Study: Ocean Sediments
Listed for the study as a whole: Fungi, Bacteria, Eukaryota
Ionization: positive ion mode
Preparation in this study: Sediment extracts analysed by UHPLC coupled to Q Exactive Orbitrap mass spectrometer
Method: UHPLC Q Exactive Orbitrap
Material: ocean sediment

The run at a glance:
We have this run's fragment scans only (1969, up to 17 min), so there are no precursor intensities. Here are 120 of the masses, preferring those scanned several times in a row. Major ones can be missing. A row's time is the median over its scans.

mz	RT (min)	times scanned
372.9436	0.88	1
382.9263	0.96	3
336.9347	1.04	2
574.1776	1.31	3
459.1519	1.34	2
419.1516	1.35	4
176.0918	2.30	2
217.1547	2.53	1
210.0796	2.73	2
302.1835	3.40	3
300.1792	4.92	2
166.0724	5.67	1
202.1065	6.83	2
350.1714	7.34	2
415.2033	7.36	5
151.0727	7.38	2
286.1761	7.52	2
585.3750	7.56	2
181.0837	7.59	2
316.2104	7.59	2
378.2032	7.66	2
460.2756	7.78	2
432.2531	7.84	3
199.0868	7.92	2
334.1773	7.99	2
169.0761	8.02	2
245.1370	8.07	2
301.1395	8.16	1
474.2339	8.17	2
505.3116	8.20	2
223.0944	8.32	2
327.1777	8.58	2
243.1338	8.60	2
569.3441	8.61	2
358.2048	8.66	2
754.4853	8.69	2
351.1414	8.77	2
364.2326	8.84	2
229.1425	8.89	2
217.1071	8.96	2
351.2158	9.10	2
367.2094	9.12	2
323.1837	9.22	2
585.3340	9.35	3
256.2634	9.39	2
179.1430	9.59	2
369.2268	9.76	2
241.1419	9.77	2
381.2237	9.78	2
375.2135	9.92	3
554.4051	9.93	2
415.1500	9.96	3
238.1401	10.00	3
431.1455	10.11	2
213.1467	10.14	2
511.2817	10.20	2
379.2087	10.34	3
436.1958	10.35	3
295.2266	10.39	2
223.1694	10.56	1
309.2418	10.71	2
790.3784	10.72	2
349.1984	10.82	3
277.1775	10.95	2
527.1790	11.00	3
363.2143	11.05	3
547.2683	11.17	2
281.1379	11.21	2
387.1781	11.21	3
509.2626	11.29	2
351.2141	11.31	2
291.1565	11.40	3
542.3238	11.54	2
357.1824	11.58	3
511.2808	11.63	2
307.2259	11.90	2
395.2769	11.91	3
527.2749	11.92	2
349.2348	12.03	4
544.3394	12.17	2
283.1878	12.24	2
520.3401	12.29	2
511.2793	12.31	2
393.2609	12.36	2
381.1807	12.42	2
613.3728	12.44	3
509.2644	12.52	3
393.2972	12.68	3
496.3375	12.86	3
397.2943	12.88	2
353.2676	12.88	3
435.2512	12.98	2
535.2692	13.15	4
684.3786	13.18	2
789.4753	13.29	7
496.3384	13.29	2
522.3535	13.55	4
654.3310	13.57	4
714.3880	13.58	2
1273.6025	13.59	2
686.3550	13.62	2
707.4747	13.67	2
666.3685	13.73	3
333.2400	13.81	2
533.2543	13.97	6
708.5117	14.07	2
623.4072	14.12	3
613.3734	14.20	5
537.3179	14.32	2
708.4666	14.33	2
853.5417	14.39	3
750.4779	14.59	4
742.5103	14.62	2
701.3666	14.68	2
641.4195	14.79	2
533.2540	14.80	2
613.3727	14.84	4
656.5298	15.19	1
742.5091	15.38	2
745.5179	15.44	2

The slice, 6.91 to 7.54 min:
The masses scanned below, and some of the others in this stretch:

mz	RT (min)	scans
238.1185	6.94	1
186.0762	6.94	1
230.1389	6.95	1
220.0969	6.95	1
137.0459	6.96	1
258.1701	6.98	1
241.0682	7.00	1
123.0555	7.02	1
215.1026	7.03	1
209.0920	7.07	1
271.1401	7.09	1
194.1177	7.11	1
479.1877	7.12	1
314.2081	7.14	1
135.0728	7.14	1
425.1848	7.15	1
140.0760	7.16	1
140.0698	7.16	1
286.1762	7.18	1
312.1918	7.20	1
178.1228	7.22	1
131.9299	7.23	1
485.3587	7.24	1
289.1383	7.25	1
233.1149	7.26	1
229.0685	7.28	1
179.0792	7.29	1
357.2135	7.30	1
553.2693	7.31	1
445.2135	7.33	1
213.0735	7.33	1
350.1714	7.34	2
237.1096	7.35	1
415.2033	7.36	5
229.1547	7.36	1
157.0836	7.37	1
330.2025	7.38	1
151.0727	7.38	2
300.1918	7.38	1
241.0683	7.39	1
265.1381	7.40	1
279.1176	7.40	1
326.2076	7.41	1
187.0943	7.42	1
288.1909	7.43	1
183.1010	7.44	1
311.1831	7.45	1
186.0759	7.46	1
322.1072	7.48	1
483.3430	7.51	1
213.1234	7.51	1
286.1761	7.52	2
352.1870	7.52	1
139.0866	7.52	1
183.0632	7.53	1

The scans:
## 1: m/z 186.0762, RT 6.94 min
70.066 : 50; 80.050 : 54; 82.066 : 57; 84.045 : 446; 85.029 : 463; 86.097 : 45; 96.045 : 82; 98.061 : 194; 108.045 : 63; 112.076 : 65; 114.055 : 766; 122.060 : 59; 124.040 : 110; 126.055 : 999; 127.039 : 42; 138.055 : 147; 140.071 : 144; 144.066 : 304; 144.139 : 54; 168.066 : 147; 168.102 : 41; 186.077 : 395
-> The ion is C8H12NO4+.
Assigned peaks: m/z 70.066 C4H8N+ (C4H4O4 lost); m/z 80.050 C5H6N+ (C3H6O4 lost); m/z 82.066 C5H8N+ (C3H4O4 lost); m/z 84.045 C4H6NO+ (C4H6O3 lost); m/z 85.029 C4H5O2+ (C4H7NO2 lost); m/z 86.097 C5H12N+ (C3O4 lost); m/z 96.045 C5H6NO+ (C3H6O3 lost); m/z 98.061 C5H8NO+ (C3H4O3 lost); m/z 108.045 C6H6NO+ (C2H6O3 lost); m/z 112.076 C6H10NO+ (C2H2O3 lost); m/z 114.055 C5H8NO2+ (C3H4O2 lost); m/z 122.060 C7H8NO+ (CH2O2 + H2O lost); m/z 124.040 C6H6NO2+ (C2H6O2 lost); m/z 126.055 C6H8NO2+ (C2H4O2 lost); m/z 127.039 C6H7O3+ (C2H5NO lost); m/z 138.055 C7H8NO2+ (CH4O2 lost); m/z 140.071 C7H10NO2+ (CH2O2 lost); m/z 144.066 C6H10NO3+ (C2H2O lost); m/z 168.066 C8H10NO3+ (H2O lost); m/z 186.077 C8H12NO4+ precursor

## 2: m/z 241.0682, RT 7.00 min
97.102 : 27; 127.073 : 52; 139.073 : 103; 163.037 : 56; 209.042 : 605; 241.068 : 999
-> Ion C9H14NaO6+, likely [M+Na]+ of C9H14O6; structure open.
Assigned peaks: m/z 127.073 C5H12NaO2+ (C4H2O4 lost); m/z 139.073 C6H12NaO2+ (C3H2O4 lost); m/z 163.037 C7H8NaO3+ (C2H6O3 lost); m/z 209.042 C8H10NaO5+ (CH4O lost); m/z 241.068 C9H14NaO6+ precursor

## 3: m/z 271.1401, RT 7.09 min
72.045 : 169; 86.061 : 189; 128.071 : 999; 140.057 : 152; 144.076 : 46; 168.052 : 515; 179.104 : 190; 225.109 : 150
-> Tentative composition C11H19N4O4+. Likely class: Carboxylic acids and derivatives.
Assigned peaks: m/z 72.045 C3H6NO+ (C8H13N3O3 lost); m/z 86.061 C4H8NO+ (C7H11N3O3 lost); m/z 128.071 C6H10NO2+ (C5H9N3O2 lost); m/z 144.076 C5H10N3O2+ (C6H9NO2 lost); m/z 179.104 C6H15N2O4+ (C5H4N2 lost)

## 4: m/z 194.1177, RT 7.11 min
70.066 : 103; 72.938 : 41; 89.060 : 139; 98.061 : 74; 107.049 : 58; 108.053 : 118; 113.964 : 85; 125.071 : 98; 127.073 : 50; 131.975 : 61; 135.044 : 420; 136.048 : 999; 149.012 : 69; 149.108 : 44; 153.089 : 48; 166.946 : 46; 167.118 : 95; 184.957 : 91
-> Ion C11H16NO2+, likely [M+H]+ of C11H15NO2; structure open. Some main peaks are unassigned, so the spectrum may be mixed.

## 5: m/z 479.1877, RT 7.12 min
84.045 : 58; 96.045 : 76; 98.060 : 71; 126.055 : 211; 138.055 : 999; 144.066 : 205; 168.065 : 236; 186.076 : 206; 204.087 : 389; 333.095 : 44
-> Likely (NAG)(NAM)-None, CC(=O)NC1C(OC2C(CO)OC(O)C(NC(C)=O)C2OC(C)C(=O)O)OC(CO)C(O)C1O or a close isomer (C19H32N2O13, [M+H-H2O]+).
Candidates, with the chance of each: (NAG)(NAM)-None, CC(=O)NC1C(OC2C(CO)OC(O)C(NC(C)=O)C2OC(C)C(=O)O)OC(CO)C(O)C1O as [M+H-H2O]+ 0.24; (NAG)(anNAM)-None, CC(=O)NC1C(OC2C3COC(O3)C(NC(C)=O)C2OC(C)C(=O)O)OC(CO)C(O)C1O as [M+H]+ 0.07; beta-MurNAc-(1->4)-GlcpNAc, CC(=O)NC1C(O)OC(CO)C(OC2OC(CO)C(O)C(OC(C)C(=O)O)C2NC(C)=O)C1O as [M+H-H2O]+ 0.07; CC(=O)NC1C(OC(=O)C(C)OC2C(O)C(CO)OC(O)C2NC(C)=O)OC(CO)C(O)C1O as [M+H-H2O]+ 0.03; other 0.59
Assigned peaks: m/z 84.045 C4H6NO+; m/z 96.045 C5H6NO+; m/z 98.060 C5H8NO+; m/z 126.055 C6H8NO2+; m/z 138.055 C7H8NO2+; m/z 144.066 C6H10NO3+; m/z 168.065 C8H10NO3+; m/z 186.076 C8H12NO4+; m/z 204.087 C8H14NO5+

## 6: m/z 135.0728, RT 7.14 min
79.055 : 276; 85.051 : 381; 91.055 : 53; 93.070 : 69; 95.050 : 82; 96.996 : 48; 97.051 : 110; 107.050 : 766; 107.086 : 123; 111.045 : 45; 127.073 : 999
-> No annotation.

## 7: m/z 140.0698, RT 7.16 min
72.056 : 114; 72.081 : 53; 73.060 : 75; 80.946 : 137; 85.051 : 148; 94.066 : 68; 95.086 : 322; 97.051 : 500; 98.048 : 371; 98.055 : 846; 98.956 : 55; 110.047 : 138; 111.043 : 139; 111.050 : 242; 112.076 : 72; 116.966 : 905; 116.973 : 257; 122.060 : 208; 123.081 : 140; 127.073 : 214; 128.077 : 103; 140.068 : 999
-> Losses from the precursor: H2O to 122.060. Small ions: 122.060 C7H8NO+, 112.076 C6H10NO+, 97.051 C3H5N4+, 94.066 C6H8N+, 72.081 C4H10N+, 72.056 C2H6N3+.

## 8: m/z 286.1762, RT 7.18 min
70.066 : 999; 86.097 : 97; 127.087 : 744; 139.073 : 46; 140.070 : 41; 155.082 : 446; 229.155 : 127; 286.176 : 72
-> Ion C13H24N3O4+, likely [M+H]+ of C13H23N3O4; structure open.
Candidates for C13H23N3O4 [M+H]+, with the chance of each: Gly-Pro-Ile, CCC(C)C(NC(=O)C1CCCN1C(=O)CN)C(=O)O 0.16; Gly-Pro-Leu, CC(C)CC(NC(=O)C1CCCN1C(=O)CN)C(=O)O 0.10; other 0.74
Assigned peaks: m/z 70.066 C4H8N+; m/z 86.097 C5H12N+; m/z 127.087 C6H11N2O+ (C7H13NO3 lost); m/z 140.070 C7H10NO2+ (C6H14N2O2 lost); m/z 155.082 C7H11N2O2+ (C6H13NO2 lost); m/z 229.155 C11H21N2O3+ (C2H3NO lost); m/z 286.176 C13H24N3O4+ precursor

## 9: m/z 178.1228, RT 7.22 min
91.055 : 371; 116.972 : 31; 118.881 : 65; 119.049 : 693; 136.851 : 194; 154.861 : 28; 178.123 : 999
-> The ion is C11H16NO+. A better scan would help confirm this.
Assigned peaks: m/z 91.055 C7H7+ (C4H9NO lost); m/z 119.049 C8H7O+ (C3H9N lost); m/z 178.123 C11H16NO+ precursor

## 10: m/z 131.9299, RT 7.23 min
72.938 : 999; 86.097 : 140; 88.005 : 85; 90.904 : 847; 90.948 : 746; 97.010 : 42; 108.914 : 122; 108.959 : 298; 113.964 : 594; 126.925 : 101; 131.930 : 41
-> Likely inorganic or metal-containing ion.

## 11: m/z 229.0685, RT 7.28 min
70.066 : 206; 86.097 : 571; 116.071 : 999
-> Small ions: 70.066 C4H8N+.

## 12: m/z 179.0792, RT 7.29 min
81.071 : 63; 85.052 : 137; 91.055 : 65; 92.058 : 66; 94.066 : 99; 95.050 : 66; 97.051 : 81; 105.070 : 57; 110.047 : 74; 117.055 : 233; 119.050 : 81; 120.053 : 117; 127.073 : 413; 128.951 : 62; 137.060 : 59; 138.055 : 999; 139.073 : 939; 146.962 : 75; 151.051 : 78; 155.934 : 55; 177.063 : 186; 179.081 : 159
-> Tentative formulas, best first: C7H12N2NaO2+, score 0.14. Small ions: 117.055 C5H9O3+, 95.050 C6H7O+, 94.066 C6H8N+, 81.071 C6H9+.

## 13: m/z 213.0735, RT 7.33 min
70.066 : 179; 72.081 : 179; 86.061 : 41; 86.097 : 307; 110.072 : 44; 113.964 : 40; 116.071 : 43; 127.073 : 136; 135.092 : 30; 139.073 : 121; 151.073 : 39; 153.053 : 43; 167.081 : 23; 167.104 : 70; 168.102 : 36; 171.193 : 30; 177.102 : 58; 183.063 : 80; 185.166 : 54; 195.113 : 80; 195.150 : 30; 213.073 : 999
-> Losses from the precursor: CH2O to 183.063, C2H4O2 to 153.053, C2H2O3 to 139.073, C3H2O3 to 127.073. Small ions: 167.081 C8H11N2O2+, 110.072 C5H8N3+.

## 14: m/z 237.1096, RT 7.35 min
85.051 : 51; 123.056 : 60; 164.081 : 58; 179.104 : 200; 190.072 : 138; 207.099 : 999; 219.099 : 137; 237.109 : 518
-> C9H13N6O2+ fits the precursor's mass; [M+H]+ of C9H12N6O2. Structure not assigned.
Assigned peaks: m/z 123.056 C6H7N2O+ (C3H6N4O lost); m/z 179.104 C7H11N6+ (C2H2O2 lost); m/z 190.072 C8H8N5O+ (CH5NO lost); m/z 207.099 C8H11N6O+ (CH2O lost); m/z 219.099 C9H11N6O+ (H2O lost); m/z 237.109 C9H13N6O2+ precursor

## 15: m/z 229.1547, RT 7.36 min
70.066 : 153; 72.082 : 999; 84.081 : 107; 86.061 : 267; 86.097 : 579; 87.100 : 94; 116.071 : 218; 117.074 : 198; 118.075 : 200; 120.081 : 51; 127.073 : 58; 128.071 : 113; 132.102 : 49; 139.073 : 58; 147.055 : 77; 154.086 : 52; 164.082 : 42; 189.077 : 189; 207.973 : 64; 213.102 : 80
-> Ion C11H21N2O3+, likely [M+H]+ of C11H20N2O3; structure open.
Assigned peaks: m/z 70.066 C4H8N+ (C7H13NO3 lost); m/z 72.082 C4H10N+ (C7H11NO3 lost); m/z 84.081 C5H10N+ (C6H11NO3 lost); m/z 86.061 C4H8NO+ (C7H13NO2 lost); m/z 86.097 C5H12N+ (C6H9NO3 lost); m/z 116.071 C5H10NO2+ (C6H11NO lost); m/z 128.071 C6H10NO2+ (C5H11NO lost); m/z 132.102 C6H14NO2+ (C5H7NO lost); m/z 154.086 C8H12NO2+ (C3H9NO lost)

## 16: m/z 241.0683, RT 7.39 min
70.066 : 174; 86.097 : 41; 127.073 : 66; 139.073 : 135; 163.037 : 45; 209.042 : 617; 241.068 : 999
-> Losses from the precursor: CH4O to 209.042.

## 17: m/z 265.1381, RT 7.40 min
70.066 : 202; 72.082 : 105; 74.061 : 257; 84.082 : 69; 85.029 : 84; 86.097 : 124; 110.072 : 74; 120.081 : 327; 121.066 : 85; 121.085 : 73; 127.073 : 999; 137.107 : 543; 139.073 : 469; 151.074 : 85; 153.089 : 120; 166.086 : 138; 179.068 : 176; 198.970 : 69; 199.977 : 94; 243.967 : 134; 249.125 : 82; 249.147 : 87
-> Tentatively Nc1nc(N)nc(NCNc2nc(N)nc(N)n2)n1 (C7H12N12, [M+H]+). A better scan would help confirm this.
Candidates for C7H12N12 [M+H]+, with the chance of each: Nc1nc(N)nc(NCNc2nc(N)nc(N)n2)n1 0.59; other 0.41

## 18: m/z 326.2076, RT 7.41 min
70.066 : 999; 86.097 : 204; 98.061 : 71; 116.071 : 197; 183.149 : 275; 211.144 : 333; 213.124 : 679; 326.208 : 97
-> Tentatively Ile-Pro-Pro, CCC(C)C(N)C(=O)N1CCCC1C(=O)N1CCCC1C(=O)O or a related isomer (C16H27N3O4, [M+H]+).
Assigned peaks: m/z 70.066 C4H8N+; m/z 86.097 C5H12N+; m/z 98.061 C5H8NO+; m/z 116.071 C5H10NO2+; m/z 183.149 C10H19N2O+ (C6H9NO3 lost); m/z 211.144 C11H19N2O2+ (C5H9NO2 lost); m/z 213.124 C10H17N2O3+ (C6H11NO lost); m/z 326.208 C16H28N3O4+ precursor

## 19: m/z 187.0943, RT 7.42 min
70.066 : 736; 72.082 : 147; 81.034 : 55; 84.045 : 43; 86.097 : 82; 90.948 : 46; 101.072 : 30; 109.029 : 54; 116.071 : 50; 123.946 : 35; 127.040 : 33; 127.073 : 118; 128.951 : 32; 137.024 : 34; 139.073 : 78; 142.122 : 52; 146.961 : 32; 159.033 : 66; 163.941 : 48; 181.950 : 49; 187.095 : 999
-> Losses from the precursor: C2H4O2 to 127.073. Small ions: 116.071 C5H10NO2+.

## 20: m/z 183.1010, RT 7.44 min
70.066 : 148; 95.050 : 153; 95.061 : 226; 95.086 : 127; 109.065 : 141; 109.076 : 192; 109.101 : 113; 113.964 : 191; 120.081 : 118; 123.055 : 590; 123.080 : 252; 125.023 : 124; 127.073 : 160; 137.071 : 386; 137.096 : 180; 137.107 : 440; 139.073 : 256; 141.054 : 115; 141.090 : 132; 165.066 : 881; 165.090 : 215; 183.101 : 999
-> Losses from the precursor: C2H2O to 141.090, C3H6 to 141.054, CH2O2 to 137.096, C2H4O2 to 123.080. Small ions: 125.023 C6H5O3+, 123.080 C8H11O+, 123.055 C6H7N2O+, 120.081 C8H10N+, 109.101 C8H13+, 109.076 C6H9N2+, 109.065 C7H9O+, 95.086 C7H11+, 95.050 C6H7O+.

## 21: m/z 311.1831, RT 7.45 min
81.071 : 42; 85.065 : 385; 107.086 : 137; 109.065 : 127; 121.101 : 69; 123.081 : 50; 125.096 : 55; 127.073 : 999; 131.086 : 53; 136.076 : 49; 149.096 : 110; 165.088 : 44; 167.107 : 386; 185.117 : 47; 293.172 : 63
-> Tentative formulas, best first: C15H28NaO5+, score 0.12. Small ions: 131.086 C10H11+, 125.096 C8H13O+, 121.101 C9H13+, 109.065 C7H9O+, 107.086 C8H11+, 85.065 C5H9O+.

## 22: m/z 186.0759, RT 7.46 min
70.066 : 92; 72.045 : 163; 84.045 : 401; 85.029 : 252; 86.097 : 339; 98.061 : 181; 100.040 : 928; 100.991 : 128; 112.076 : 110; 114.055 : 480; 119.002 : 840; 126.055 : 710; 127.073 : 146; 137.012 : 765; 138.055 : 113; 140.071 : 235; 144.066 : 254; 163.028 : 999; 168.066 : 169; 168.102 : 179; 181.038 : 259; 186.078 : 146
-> The ion is C8H12NO4+. A better scan would help confirm this.
Candidates for C8H13NO5 [M+H-H2O]+, with the chance of each: CC1=NC2C(O1)OC(CO)C(O)C2O 0.10; 2-Acetamidoglucal, CC(=O)NC1=COC(CO)C(O)C1O 0.03; CC(=O)NC1C2OCC(O2)C(O)C1O 0.03; other 0.84
Assigned peaks: m/z 70.066 C4H8N+ (C4H4O4 lost); m/z 72.045 C3H6NO+ (C5H6O3 lost); m/z 84.045 C4H6NO+ (C4H6O3 lost); m/z 85.029 C4H5O2+ (C4H7NO2 lost); m/z 86.097 C5H12N+ (C3O4 lost); m/z 98.061 C5H8NO+ (C3H4O3 lost); m/z 100.040 C4H6NO2+ (C4H6O2 lost); m/z 112.076 C6H10NO+ (C2H2O3 lost); m/z 114.055 C5H8NO2+ (C3H4O2 lost); m/z 126.055 C6H8NO2+ (C2H4O2 lost); m/z 138.055 C7H8NO2+ (CH4O2 lost); m/z 140.071 C7H10NO2+ (CH2O2 lost); m/z 144.066 C6H10NO3+ (C2H2O lost); m/z 168.066 C8H10NO3+ (H2O lost); m/z 186.078 C8H12NO4+ precursor

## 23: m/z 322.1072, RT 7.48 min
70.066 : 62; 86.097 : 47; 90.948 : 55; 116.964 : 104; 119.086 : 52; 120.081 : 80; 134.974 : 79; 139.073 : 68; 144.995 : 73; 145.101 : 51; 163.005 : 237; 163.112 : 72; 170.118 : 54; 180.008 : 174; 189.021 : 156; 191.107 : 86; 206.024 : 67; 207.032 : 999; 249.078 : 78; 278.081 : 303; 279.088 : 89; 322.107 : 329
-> Reads as iron adduct ion (FeC12H26O6+).

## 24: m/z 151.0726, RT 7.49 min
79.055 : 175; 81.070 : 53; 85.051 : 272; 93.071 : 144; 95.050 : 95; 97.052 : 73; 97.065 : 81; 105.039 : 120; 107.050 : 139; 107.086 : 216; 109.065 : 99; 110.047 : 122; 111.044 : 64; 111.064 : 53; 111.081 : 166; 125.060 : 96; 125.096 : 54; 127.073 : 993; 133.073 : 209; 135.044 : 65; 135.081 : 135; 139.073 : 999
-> Small ions: 111.081 C7H11O+, 109.065 C7H9O+, 107.050 C7H7O+, 97.065 C6H9O+, 95.050 C6H7O+, 81.070 C6H9+.

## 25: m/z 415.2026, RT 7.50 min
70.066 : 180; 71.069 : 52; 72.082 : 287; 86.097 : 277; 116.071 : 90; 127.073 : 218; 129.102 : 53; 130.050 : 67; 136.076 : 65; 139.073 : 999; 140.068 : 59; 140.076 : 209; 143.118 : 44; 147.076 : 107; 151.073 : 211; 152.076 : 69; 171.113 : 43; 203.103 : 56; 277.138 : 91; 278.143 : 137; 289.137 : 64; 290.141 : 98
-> Small ions: 147.076 C5H11N2O3+, 136.076 C8H10NO+, 130.050 C5H8NO3+, 129.102 C6H13N2O+, 116.071 C5H10NO2+, 86.097 C5H12N+.

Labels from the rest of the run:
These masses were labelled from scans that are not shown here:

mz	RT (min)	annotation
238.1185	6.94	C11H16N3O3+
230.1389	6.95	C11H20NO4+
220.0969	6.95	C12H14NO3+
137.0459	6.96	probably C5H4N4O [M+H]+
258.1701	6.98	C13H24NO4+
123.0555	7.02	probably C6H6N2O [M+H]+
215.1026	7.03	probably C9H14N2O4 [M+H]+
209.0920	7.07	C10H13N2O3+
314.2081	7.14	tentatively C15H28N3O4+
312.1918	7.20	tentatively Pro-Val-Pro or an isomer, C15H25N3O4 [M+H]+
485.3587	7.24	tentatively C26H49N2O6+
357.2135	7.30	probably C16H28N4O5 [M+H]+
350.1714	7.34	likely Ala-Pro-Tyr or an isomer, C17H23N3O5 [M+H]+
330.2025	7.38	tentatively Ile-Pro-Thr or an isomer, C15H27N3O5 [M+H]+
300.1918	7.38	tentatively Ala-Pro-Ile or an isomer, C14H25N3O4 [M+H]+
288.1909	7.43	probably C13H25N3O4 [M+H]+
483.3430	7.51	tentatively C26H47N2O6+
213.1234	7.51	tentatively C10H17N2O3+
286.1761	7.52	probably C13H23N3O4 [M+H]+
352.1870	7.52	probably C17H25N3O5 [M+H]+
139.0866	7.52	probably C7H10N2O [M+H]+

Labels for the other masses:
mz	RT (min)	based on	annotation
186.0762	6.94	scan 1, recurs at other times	C8H12NO4+ (perhaps background, or a peak's tail)
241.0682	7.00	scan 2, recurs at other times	probably C9H14O6 [M+Na]+ (perhaps background, or a peak's tail)
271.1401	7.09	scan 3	tentatively C11H19N4O4+
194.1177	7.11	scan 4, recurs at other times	probably C11H15NO2 [M+H]+ (the spectrum may be mixed) (perhaps background, or a peak's tail)
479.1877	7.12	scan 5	likely (NAG)(NAM)-None or an isomer, C19H32N2O13 [M+H-H2O]+
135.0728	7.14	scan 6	no label
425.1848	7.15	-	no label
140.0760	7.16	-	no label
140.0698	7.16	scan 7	no label
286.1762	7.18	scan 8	probably C13H23N3O4 [M+H]+
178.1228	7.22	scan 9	probably C11H16NO+
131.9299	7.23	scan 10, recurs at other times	probably an inorganic or metal-containing ion (perhaps background, or a peak's tail)
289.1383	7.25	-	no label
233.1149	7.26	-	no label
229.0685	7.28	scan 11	no label
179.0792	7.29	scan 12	no label
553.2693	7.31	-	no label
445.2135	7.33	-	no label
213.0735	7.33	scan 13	no label
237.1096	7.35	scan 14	probably C9H12N6O2 [M+H]+
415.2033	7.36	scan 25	no label
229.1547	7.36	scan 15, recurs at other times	probably C11H20N2O3 [M+H]+ (perhaps background, or a peak's tail)
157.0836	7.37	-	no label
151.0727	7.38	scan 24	no label
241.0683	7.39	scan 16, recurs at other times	no label (perhaps background, or a peak's tail)
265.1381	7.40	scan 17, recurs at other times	tentatively Nc1nc(N)nc(NCNc2nc(N)nc(N)n2)n1, C7H12N12 [M+H]+, usually a lab contaminant (perhaps background, or a peak's tail)
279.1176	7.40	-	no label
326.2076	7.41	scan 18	tentatively Ile-Pro-Pro or an isomer, C16H27N3O4 [M+H]+
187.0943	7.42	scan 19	no label
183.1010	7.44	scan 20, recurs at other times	no label (perhaps background, or a peak's tail)
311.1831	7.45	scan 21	no label
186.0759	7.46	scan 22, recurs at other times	probably C8H12NO4+ (perhaps background, or a peak's tail)
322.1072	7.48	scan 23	probably an iron adduct ion
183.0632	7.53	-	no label